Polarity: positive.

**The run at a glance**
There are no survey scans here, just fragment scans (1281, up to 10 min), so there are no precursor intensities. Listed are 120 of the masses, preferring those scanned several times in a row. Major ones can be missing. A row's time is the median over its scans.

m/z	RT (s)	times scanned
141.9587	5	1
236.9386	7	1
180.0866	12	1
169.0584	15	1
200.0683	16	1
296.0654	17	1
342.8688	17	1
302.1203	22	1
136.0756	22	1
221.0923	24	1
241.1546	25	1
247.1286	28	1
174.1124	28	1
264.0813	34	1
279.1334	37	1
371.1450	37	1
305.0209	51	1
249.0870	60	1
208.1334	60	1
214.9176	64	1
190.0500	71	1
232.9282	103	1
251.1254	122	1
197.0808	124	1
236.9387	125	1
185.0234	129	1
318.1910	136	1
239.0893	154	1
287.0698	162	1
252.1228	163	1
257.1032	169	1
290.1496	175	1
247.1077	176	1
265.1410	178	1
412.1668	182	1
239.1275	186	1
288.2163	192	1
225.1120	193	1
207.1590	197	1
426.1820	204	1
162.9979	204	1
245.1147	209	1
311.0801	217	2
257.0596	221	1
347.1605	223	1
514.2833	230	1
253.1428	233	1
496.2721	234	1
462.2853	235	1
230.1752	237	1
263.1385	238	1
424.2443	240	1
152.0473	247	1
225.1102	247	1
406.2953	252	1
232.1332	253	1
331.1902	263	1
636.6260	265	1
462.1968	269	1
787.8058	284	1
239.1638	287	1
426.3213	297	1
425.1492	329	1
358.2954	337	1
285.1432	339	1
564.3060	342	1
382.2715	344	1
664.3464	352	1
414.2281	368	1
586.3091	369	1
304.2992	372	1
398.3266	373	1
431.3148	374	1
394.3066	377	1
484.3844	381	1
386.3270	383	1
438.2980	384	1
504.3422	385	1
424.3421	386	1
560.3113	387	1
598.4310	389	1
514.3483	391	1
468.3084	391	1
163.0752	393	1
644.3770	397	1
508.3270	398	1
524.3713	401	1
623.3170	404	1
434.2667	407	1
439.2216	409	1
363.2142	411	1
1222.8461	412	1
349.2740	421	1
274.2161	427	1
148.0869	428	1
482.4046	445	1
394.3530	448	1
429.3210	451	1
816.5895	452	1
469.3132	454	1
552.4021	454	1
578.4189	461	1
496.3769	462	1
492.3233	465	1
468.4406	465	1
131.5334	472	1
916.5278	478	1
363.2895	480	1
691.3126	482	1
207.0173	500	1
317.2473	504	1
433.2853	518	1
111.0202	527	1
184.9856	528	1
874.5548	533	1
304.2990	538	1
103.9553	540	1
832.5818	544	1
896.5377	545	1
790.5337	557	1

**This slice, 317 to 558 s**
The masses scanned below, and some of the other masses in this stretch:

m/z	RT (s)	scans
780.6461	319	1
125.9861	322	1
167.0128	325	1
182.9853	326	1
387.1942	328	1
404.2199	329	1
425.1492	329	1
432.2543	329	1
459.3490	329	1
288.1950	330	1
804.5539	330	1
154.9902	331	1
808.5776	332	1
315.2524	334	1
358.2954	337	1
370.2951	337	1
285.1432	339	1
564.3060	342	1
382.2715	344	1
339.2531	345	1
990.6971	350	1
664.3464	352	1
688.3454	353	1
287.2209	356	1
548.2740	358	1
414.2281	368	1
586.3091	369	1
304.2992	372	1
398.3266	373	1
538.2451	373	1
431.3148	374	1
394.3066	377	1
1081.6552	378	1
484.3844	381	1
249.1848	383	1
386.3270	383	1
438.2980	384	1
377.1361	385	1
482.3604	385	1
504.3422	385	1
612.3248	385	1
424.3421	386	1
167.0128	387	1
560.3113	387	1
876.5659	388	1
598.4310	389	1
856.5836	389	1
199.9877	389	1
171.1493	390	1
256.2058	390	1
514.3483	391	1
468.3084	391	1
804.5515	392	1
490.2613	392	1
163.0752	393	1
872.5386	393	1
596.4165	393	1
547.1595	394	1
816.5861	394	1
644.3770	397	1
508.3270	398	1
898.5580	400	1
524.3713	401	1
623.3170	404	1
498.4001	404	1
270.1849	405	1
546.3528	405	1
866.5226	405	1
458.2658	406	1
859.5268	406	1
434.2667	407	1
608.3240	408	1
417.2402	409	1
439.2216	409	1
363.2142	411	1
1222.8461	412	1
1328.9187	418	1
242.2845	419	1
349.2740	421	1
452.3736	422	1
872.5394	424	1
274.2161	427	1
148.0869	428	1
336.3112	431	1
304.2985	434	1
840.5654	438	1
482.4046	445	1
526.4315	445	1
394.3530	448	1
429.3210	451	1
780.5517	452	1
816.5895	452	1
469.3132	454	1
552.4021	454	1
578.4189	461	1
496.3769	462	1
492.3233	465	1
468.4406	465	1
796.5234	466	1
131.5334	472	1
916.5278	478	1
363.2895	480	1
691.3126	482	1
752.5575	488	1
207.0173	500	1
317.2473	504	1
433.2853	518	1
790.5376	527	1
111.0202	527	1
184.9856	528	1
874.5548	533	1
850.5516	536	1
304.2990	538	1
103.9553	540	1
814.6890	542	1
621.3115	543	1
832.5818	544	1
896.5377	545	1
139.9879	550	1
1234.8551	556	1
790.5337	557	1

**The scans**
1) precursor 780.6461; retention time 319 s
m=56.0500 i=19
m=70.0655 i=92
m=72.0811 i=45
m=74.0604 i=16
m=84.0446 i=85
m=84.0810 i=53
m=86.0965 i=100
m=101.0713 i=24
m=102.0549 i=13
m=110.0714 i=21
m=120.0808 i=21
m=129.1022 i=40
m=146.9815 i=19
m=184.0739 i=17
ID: By mass alone: 86.0965 C5H12N+, 84.0810 C5H10N+, 84.0446 C4H6NO+, 72.0811 C4H10N+, 70.0655 C4H8N+. Formula: undetermined. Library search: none.

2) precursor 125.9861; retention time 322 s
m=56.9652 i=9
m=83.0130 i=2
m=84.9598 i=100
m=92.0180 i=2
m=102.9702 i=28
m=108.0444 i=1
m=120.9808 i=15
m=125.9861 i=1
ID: Likely calcium adduct ion: CaC3H4NO2+.

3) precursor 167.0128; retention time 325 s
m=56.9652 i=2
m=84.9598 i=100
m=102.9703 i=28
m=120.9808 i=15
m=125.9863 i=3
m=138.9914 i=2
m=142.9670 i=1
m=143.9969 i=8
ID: Reads as inorganic or metal-containing ion.

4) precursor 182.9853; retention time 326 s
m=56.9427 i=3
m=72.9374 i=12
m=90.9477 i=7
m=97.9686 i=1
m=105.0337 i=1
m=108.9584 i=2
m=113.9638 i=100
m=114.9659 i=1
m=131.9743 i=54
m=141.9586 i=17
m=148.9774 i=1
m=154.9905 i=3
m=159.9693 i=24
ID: Reads as inorganic or metal-containing ion.

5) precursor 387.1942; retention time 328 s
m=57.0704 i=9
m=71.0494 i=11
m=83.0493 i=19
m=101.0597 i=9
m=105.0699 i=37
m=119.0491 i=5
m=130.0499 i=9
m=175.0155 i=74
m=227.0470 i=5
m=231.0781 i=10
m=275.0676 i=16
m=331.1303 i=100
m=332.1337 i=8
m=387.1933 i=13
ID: By mass alone: 130.0499 C5H8NO3+, 105.0699 C8H9+, 83.0493 C5H7O+, 71.0494 C4H7O+, 57.0704 C4H9+. Formula: undetermined. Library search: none.

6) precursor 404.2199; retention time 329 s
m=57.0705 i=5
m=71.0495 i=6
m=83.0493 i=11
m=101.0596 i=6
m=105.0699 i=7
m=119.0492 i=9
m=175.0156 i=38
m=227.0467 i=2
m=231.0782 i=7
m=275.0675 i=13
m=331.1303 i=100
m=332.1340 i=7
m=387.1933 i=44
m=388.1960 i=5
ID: Reads as metal adduct ion.

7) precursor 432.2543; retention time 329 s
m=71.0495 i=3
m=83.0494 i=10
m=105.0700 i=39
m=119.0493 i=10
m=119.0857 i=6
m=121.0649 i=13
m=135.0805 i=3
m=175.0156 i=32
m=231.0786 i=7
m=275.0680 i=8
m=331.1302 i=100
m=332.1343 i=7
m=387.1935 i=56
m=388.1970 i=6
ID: By mass alone: 121.0649 C8H9O+, 119.0857 C9H11+, 105.0700 C8H9+, 83.0494 C5H7O+. Formula: undetermined. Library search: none.

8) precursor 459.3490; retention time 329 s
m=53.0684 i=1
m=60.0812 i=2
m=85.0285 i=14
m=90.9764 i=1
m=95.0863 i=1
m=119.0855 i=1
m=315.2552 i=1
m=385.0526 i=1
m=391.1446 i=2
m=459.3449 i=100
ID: Ion formula probably C29H47O4+. This ion alone may not settle the call.

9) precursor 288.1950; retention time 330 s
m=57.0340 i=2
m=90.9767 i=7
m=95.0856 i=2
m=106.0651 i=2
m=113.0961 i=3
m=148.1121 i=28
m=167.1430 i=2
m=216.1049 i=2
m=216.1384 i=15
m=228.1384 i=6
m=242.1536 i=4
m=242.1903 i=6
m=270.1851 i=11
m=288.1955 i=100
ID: Neutral losses: H2O to 270.1851, CH2O2 to 242.1903, C2H6O to 242.1536. By mass alone: 167.1430 C11H19O+, 148.1121 C10H14N+, 113.0961 C7H13O+, 106.0651 C7H8N+, 57.0340 C3H5O+. Formula candidates: C18H26NO2+, score 0.89. Top candidate: [M+H]+ of C18H25NO2. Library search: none.

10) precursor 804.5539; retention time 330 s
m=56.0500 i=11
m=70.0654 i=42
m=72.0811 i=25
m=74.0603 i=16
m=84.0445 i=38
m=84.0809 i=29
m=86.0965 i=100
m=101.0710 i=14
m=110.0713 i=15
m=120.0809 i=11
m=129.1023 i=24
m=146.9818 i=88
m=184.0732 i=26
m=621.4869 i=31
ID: C44H80NNaO8P+; most likely C44H80NO8P as [M+Na]+. No structure assigned. A better scan would help confirm this.

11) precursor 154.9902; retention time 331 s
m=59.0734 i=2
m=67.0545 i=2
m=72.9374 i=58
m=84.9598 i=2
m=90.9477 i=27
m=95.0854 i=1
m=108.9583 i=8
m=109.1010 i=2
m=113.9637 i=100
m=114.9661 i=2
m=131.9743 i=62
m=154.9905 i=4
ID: Reads as inorganic or metal-containing ion.

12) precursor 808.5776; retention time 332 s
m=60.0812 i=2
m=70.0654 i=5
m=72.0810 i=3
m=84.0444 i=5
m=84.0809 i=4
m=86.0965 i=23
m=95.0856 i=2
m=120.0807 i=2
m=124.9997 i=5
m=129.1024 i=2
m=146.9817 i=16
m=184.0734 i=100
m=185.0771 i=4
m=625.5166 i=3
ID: By mass alone: 86.0965 C5H12N+, 70.0654 C4H8N+. Formula: undetermined. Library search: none.

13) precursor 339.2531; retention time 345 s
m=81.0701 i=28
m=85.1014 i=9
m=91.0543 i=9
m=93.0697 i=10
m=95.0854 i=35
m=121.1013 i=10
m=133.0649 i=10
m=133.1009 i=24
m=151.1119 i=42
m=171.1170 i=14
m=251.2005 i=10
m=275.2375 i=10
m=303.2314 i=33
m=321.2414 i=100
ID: C20H35O4+; most likely C20H34O4 as [M+H]+. No structure assigned.

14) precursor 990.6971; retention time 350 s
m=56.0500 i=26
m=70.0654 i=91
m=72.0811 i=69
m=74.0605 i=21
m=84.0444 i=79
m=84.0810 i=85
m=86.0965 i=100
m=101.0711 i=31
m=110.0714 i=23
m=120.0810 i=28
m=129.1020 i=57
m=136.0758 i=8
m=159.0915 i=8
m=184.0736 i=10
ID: By mass alone: 86.0965 C5H12N+, 84.0810 C5H10N+, 84.0444 C4H6NO+, 72.0811 C4H10N+, 70.0654 C4H8N+. Formula: undetermined. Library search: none.

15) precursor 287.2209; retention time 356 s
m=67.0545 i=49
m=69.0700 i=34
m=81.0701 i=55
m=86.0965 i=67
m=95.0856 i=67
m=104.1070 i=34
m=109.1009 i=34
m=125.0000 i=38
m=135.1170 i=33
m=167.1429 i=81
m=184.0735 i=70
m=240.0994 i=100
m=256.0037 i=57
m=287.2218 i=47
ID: By mass alone: 167.1429 C11H19O+, 95.0856 C7H11+, 86.0965 C5H12N+, 81.0701 C6H9+, 67.0545 C5H7+. Formula: undetermined. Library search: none.

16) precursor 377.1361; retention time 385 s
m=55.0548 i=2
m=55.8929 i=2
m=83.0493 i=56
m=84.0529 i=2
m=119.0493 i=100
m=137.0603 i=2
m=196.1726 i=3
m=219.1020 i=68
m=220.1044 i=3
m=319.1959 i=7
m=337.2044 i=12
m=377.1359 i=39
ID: Ion formula probably C21H22NaO5+. Class: Benzene and substituted derivatives.

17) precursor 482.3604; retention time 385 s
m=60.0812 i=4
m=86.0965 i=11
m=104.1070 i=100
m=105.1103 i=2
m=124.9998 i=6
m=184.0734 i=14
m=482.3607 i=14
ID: Diagnostic: 184.0734 phosphocholine head group, 104.1070 choline, 60.0812 protonated trimethylamine. LPC O-16:0, C24H52NO6P, [M+H]+ (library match). Compound class: ether lysophosphatidylcholine.

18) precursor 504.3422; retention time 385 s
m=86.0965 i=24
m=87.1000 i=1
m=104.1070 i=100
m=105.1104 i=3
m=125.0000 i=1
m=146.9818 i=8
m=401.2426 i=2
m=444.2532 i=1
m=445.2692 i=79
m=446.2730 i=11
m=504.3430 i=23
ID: Comes out with scan 17, and together they fit one molecule, C24H52NO6P, as [M+H]+ there and [M+Na]+ here. Neutral losses: C3H9N to 445.2692. Tentatively the lipid LPC O-16:0 (C24H52NO6P, [M+Na]+).

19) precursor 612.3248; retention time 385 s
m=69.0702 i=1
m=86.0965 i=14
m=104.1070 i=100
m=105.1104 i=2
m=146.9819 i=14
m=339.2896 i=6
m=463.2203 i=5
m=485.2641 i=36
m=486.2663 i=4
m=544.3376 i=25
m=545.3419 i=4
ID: By mass alone: 104.1070 C5H14NO+, 86.0965 C5H12N+. Formula: undetermined. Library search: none.

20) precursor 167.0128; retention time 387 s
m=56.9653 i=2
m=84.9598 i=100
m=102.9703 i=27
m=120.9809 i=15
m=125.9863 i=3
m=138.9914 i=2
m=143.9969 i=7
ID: Reads as inorganic or metal-containing ion.

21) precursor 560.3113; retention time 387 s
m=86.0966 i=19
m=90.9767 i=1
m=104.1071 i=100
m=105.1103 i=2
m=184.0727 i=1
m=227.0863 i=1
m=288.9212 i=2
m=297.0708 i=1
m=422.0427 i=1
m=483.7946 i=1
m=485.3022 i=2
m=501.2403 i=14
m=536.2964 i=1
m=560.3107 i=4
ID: Likely the lipid LPC 18:1 (C26H52NO7P, [M+K]+).

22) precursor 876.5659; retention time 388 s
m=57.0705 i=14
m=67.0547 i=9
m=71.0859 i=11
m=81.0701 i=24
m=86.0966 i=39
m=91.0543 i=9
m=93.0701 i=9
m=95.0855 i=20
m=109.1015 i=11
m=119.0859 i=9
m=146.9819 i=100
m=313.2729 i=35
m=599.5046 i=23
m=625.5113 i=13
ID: By mass alone: 109.1015 C8H13+, 95.0855 C7H11+, 86.0966 C5H12N+, 81.0701 C6H9+, 71.0859 C5H11+. Formula: undetermined. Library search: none.

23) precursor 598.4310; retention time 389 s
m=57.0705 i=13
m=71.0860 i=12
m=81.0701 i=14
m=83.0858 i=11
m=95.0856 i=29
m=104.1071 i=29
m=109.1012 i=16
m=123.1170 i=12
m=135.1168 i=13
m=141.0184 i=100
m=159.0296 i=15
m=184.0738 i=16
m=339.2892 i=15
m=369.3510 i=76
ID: Ion formula probably C33H60NO8+.

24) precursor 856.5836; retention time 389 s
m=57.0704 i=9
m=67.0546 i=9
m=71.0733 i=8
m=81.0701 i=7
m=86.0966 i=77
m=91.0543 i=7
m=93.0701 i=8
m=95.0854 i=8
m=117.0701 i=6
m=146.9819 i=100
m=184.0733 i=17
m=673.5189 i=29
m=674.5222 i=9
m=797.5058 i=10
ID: Assigned ions: 146.9819 C2H5NaO4P+, 86.0966 C5H12N+, 57.0704 C4H9+. C48H84NNaO8P+; most likely C48H84NO8P as [M+Na]+. No structure assigned. Class: Glycerophospholipids.

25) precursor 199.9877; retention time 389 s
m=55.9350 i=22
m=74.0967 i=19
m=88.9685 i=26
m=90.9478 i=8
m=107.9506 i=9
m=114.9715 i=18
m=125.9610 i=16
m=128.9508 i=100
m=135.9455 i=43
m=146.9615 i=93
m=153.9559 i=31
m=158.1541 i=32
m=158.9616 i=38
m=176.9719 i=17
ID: Reads as inorganic or metal-containing ion.

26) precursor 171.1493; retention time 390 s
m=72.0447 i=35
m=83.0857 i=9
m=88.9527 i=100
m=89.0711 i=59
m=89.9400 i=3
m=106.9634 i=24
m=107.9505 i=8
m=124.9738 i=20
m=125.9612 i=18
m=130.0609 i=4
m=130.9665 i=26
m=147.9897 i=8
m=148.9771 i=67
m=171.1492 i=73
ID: Assigned ions: 89.0711 C3H9N2O+, 72.0447 C3H6NO+. C9H19N2O+; most likely C9H18N2O as [M+H]+. No structure assigned. Some main peaks are unassigned, so the spectrum may be mixed.

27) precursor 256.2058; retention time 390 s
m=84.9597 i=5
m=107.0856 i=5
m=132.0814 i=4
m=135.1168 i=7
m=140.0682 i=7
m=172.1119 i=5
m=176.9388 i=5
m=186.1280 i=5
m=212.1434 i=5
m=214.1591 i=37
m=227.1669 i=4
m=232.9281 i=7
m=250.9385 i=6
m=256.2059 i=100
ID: Neutral losses: C3H6 to 214.1591. Peaks explained: 214.1591 C15H20N+, 135.1168 C10H15+, 107.0856 C8H11+. Ion formula probably C18H26N+.
Chance of each structure for C18H25N [M+H]+:
- 3,5-diethyl-1-phenyl-2-propyl-2H-pyridine, CCCC1C(CC)=CC(CC)=CN1c1ccccc1: 0.47
- other: 0.53

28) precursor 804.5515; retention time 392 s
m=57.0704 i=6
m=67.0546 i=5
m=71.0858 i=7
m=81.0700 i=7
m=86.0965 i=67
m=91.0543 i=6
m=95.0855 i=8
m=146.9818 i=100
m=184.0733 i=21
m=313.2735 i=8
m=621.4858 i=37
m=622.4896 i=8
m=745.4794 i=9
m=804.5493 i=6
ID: Tentatively the lipid PC 36:4 (C44H80NO8P, [M+Na]+).

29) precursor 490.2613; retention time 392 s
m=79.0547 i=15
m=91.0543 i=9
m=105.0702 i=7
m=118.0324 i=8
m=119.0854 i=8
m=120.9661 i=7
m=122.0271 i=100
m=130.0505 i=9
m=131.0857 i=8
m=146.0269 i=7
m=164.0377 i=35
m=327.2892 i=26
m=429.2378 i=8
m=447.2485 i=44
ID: By mass alone: 131.0857 C10H11+, 130.0505 C5H8NO3+, 119.0854 C9H11+, 91.0543 C7H7+, 79.0547 C6H7+. Formula: undetermined. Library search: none.

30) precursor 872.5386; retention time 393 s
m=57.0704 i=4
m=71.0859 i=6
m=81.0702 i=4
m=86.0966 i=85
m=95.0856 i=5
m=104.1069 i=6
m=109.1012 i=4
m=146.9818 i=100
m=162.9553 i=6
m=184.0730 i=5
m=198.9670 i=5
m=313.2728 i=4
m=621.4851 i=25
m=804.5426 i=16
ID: By mass alone: 104.1069 C5H14NO+, 86.0966 C5H12N+, 71.0859 C5H11+. Formula: undetermined. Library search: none.

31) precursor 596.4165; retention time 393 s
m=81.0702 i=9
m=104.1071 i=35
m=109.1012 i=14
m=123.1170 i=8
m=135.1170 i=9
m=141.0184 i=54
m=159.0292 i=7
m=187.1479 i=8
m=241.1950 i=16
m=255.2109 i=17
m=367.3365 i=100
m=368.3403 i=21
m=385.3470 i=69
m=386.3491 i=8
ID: Ion formula probably C33H58NO8+.

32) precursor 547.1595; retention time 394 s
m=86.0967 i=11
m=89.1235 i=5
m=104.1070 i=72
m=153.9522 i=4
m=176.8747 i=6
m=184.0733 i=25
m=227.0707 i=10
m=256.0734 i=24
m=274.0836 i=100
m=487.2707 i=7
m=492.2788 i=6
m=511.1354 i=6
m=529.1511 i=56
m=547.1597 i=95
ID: Possibly a dimer of the ion at 274.0836. By mass alone: 104.1070 C5H14NO+, 86.0967 C5H12N+. Formula candidates: C16H32N2NaO17+, score 0.16. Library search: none.

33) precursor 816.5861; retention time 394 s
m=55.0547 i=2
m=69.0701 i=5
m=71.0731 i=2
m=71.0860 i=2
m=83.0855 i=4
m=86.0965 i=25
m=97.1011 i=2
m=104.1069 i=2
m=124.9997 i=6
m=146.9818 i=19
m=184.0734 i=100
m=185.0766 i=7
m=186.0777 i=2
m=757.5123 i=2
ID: Peaks explained: 146.9818 C2H5NaO4P+, 86.0965 C5H12N+, 83.0855 C6H11+, 69.0701 C5H9+. Ion formula probably C46H84NNaO7P+. Class: Glycerophospholipids.

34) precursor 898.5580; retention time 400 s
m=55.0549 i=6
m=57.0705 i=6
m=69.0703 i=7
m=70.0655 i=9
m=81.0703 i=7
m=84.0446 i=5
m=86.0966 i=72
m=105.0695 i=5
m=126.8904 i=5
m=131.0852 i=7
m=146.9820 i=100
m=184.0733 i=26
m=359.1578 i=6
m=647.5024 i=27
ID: By mass alone: 131.0852 C10H11+, 86.0966 C5H12N+, 81.0703 C6H9+, 70.0655 C4H8N+, 69.0703 C5H9+. Formula: undetermined. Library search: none.

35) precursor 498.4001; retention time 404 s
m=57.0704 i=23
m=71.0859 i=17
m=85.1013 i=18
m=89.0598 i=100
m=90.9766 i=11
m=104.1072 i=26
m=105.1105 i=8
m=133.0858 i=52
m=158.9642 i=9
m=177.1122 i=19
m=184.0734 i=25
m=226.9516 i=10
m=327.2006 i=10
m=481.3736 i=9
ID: Ion formula C25H56NO8+; adduct and structure open. Class: Organooxygen compounds.

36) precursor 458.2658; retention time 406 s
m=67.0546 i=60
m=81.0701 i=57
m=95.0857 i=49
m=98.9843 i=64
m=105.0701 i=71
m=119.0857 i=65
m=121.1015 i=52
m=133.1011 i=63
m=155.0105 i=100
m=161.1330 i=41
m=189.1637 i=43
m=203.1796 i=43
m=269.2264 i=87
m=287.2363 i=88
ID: Formula candidates: C23H41NO6P+, score 0.55. Top candidate: [M+H]+ of C23H40NO6P. Assuming C23H41NO6P+: peaks explained: 287.2363 C20H31O+, 269.2264 C20H29+, 155.0105 C3H8O5P+, 105.0701 C8H9+. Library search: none.

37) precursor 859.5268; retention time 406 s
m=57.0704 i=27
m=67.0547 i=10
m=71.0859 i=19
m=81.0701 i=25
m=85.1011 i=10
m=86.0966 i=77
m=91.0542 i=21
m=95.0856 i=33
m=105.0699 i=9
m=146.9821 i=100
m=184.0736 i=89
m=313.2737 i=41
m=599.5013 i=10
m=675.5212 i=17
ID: By mass alone: 95.0856 C7H11+, 91.0542 C7H7+, 86.0966 C5H12N+, 81.0701 C6H9+, 57.0704 C4H9+. Formula: undetermined. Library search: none.

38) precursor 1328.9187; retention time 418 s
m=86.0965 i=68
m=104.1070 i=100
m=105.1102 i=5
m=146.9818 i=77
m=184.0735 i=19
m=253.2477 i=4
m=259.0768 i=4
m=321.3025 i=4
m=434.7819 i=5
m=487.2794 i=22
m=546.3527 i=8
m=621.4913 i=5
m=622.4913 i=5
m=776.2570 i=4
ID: By mass alone: 104.1070 C5H14NO+, 86.0965 C5H12N+. Formula: undetermined. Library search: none.

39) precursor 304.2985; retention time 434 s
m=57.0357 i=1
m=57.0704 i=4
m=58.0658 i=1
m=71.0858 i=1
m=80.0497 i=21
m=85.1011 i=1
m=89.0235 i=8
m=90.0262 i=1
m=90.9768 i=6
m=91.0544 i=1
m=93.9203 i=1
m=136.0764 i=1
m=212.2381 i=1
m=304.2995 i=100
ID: Assigned ions: 91.0544 C7H7+, 80.0497 C5H6N+, 71.0858 C5H11+, 57.0704 C4H9+. Likely Cetylpyridinium, CCCCCCCCCCCCCCCC[n+]1ccccc1 or a close isomer (C21H38N, [M]+). Class: Pyridines and derivatives.

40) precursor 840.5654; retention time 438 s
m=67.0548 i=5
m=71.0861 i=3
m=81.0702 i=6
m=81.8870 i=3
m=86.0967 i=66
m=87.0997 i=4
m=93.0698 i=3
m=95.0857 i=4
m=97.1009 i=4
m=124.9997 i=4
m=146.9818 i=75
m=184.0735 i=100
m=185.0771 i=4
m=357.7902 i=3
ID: By mass alone: 86.0967 C5H12N+, 81.0702 C6H9+. Formula: undetermined. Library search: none.

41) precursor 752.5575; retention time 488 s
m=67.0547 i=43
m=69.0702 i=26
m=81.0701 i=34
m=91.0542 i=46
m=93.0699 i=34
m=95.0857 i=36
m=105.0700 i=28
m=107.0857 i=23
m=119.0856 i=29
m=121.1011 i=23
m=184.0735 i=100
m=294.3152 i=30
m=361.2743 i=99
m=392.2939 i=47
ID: Assigned ions: 361.2743 C23H37O3+, 184.0735 C5H15NO4P+, 91.0542 C7H7+. Ion formula C43H79NO7P+; adduct and structure open. Class: Glycerophospholipids.

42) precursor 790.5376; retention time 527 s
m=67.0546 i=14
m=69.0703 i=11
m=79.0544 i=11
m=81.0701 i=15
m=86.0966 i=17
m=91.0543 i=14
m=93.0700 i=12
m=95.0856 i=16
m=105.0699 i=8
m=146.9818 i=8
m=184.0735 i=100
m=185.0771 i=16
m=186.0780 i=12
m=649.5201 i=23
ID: Peaks explained: 649.5201 C43H69O4+, 184.0735 C5H15NO4P+, 95.0856 C7H11+, 86.0966 C5H12N+. Ion formula C45H77NO8P+; adduct and structure open. Class: Glycerophospholipids.

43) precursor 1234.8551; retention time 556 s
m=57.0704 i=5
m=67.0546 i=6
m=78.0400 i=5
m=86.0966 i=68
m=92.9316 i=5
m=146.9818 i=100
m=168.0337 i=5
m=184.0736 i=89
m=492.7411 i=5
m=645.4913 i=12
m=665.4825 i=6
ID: By mass alone: 86.0966 C5H12N+, 67.0546 C5H7+. Formula: undetermined. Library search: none.

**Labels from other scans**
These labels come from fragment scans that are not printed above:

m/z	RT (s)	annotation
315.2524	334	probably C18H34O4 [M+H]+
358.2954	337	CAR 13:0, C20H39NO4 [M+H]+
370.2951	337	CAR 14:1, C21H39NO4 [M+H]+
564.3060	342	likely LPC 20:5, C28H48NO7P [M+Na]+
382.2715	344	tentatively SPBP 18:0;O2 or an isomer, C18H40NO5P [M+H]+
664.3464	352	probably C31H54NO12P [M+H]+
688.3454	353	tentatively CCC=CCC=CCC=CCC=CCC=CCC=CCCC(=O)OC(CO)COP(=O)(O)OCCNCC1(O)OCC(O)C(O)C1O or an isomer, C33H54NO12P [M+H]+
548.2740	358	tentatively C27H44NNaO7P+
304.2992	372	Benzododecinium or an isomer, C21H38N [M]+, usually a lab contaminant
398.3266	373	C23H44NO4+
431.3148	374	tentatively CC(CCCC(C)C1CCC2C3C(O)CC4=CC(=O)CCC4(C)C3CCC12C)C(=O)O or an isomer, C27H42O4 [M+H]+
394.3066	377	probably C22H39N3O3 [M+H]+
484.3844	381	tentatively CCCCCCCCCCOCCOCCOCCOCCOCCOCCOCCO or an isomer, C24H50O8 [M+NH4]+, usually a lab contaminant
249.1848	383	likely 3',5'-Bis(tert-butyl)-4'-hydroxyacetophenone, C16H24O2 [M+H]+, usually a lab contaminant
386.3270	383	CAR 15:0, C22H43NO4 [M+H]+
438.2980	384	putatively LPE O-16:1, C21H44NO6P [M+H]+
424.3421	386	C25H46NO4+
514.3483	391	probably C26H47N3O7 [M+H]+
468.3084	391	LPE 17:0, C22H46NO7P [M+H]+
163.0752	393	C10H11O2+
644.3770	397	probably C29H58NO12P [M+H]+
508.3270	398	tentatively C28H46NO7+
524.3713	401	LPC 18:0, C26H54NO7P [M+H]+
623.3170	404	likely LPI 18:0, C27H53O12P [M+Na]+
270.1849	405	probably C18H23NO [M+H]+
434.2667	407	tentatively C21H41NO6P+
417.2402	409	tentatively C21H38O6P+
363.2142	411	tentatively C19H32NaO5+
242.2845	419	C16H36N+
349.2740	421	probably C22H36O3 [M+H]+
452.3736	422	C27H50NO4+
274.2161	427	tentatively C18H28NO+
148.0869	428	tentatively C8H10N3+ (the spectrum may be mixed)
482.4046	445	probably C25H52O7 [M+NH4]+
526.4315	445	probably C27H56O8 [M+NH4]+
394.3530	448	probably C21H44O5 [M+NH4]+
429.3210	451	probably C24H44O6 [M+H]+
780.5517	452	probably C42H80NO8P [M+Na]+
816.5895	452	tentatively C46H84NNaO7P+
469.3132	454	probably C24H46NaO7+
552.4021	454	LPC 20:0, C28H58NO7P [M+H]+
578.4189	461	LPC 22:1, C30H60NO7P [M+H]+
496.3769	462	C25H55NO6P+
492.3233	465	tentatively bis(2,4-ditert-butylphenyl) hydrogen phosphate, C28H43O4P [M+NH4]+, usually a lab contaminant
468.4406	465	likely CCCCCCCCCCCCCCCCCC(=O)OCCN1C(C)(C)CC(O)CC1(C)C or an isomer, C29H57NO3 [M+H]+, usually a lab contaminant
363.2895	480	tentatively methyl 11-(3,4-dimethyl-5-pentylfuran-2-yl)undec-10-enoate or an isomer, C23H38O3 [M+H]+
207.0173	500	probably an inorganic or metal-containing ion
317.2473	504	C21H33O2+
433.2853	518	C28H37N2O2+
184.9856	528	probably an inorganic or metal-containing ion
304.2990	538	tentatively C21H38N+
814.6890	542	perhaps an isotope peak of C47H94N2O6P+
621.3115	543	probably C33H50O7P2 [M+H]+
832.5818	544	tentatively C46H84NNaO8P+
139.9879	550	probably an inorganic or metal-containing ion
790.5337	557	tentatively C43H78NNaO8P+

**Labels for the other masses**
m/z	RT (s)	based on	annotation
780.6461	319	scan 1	unlabelled
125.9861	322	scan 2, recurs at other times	probably a calcium adduct ion (perhaps background, or a peak's tail)
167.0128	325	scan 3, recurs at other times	probably an inorganic or metal-containing ion (perhaps background, or a peak's tail)
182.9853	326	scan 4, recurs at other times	probably an inorganic or metal-containing ion (perhaps background, or a peak's tail)
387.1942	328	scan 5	unlabelled
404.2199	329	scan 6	probably a metal adduct ion
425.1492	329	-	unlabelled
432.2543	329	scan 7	unlabelled
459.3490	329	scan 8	tentatively C29H47O4+
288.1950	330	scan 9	unlabelled
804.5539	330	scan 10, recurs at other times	probably C44H80NO8P [M+Na]+ (perhaps background, or a peak's tail)
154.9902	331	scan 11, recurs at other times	probably an inorganic or metal-containing ion (perhaps background, or a peak's tail)
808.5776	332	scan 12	unlabelled
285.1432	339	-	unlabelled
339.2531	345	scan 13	probably C20H34O4 [M+H]+
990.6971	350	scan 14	unlabelled
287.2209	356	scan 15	unlabelled
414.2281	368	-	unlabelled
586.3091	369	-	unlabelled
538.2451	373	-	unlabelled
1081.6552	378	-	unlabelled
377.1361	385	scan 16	tentatively C21H22NaO5+
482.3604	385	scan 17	putatively LPC O-16:0, C24H52NO6P [M+H]+
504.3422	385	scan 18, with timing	probably [M+Na]+ of the molecule that gives 482.3604 (putatively LPC O-16:0)
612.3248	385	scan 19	unlabelled
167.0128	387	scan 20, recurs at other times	probably an inorganic or metal-containing ion (perhaps background, or a peak's tail)
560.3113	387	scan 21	likely LPC 18:1, C26H52NO7P [M+K]+
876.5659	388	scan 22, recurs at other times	unlabelled (perhaps background, or a peak's tail)
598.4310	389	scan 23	tentatively C33H60NO8+
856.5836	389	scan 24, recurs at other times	probably C48H84NO8P [M+Na]+ (perhaps background, or a peak's tail)
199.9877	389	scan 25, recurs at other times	probably an inorganic or metal-containing ion (perhaps background, or a peak's tail)
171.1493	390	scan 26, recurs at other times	probably C9H18N2O [M+H]+ (the spectrum may be mixed) (perhaps background, or a peak's tail)
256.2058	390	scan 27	tentatively C18H26N+
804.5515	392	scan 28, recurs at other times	tentatively PC 36:4, C44H80NO8P [M+Na]+ (perhaps background, or a peak's tail)
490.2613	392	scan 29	unlabelled
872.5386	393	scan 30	unlabelled
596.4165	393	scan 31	tentatively C33H58NO8+
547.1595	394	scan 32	unlabelled
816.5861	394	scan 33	tentatively C46H84NNaO7P+
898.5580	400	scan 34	unlabelled
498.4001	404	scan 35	C25H56NO8+
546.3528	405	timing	probably [M+Na]+ of the molecule that gives 524.3713 (LPC 18:0)
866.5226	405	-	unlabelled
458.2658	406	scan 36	unlabelled
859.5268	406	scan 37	unlabelled
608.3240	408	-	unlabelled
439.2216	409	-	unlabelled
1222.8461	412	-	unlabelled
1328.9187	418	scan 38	unlabelled
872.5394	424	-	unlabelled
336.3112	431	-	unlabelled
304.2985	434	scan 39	likely Cetylpyridinium or an isomer, C21H38N [M]+, usually a lab contaminant
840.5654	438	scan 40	unlabelled
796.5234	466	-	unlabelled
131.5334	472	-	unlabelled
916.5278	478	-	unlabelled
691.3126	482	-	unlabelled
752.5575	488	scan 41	C43H79NO7P+
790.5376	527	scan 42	C45H77NO8P+
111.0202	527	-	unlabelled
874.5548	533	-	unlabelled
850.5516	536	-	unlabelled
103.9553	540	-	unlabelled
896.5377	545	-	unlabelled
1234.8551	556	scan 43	unlabelled

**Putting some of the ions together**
- At 385 s, 2 masses probably come from one molecule, putatively LPC O-16:0 (C24H52NO6P): 482.3604 [M+H]+ and 504.3422 [M+Na]+.
- At 401 s, 2 masses probably come from one molecule, LPC 18:0 (C26H54NO7P): 524.3713 [M+H]+ and 546.3528 [M+Na]+.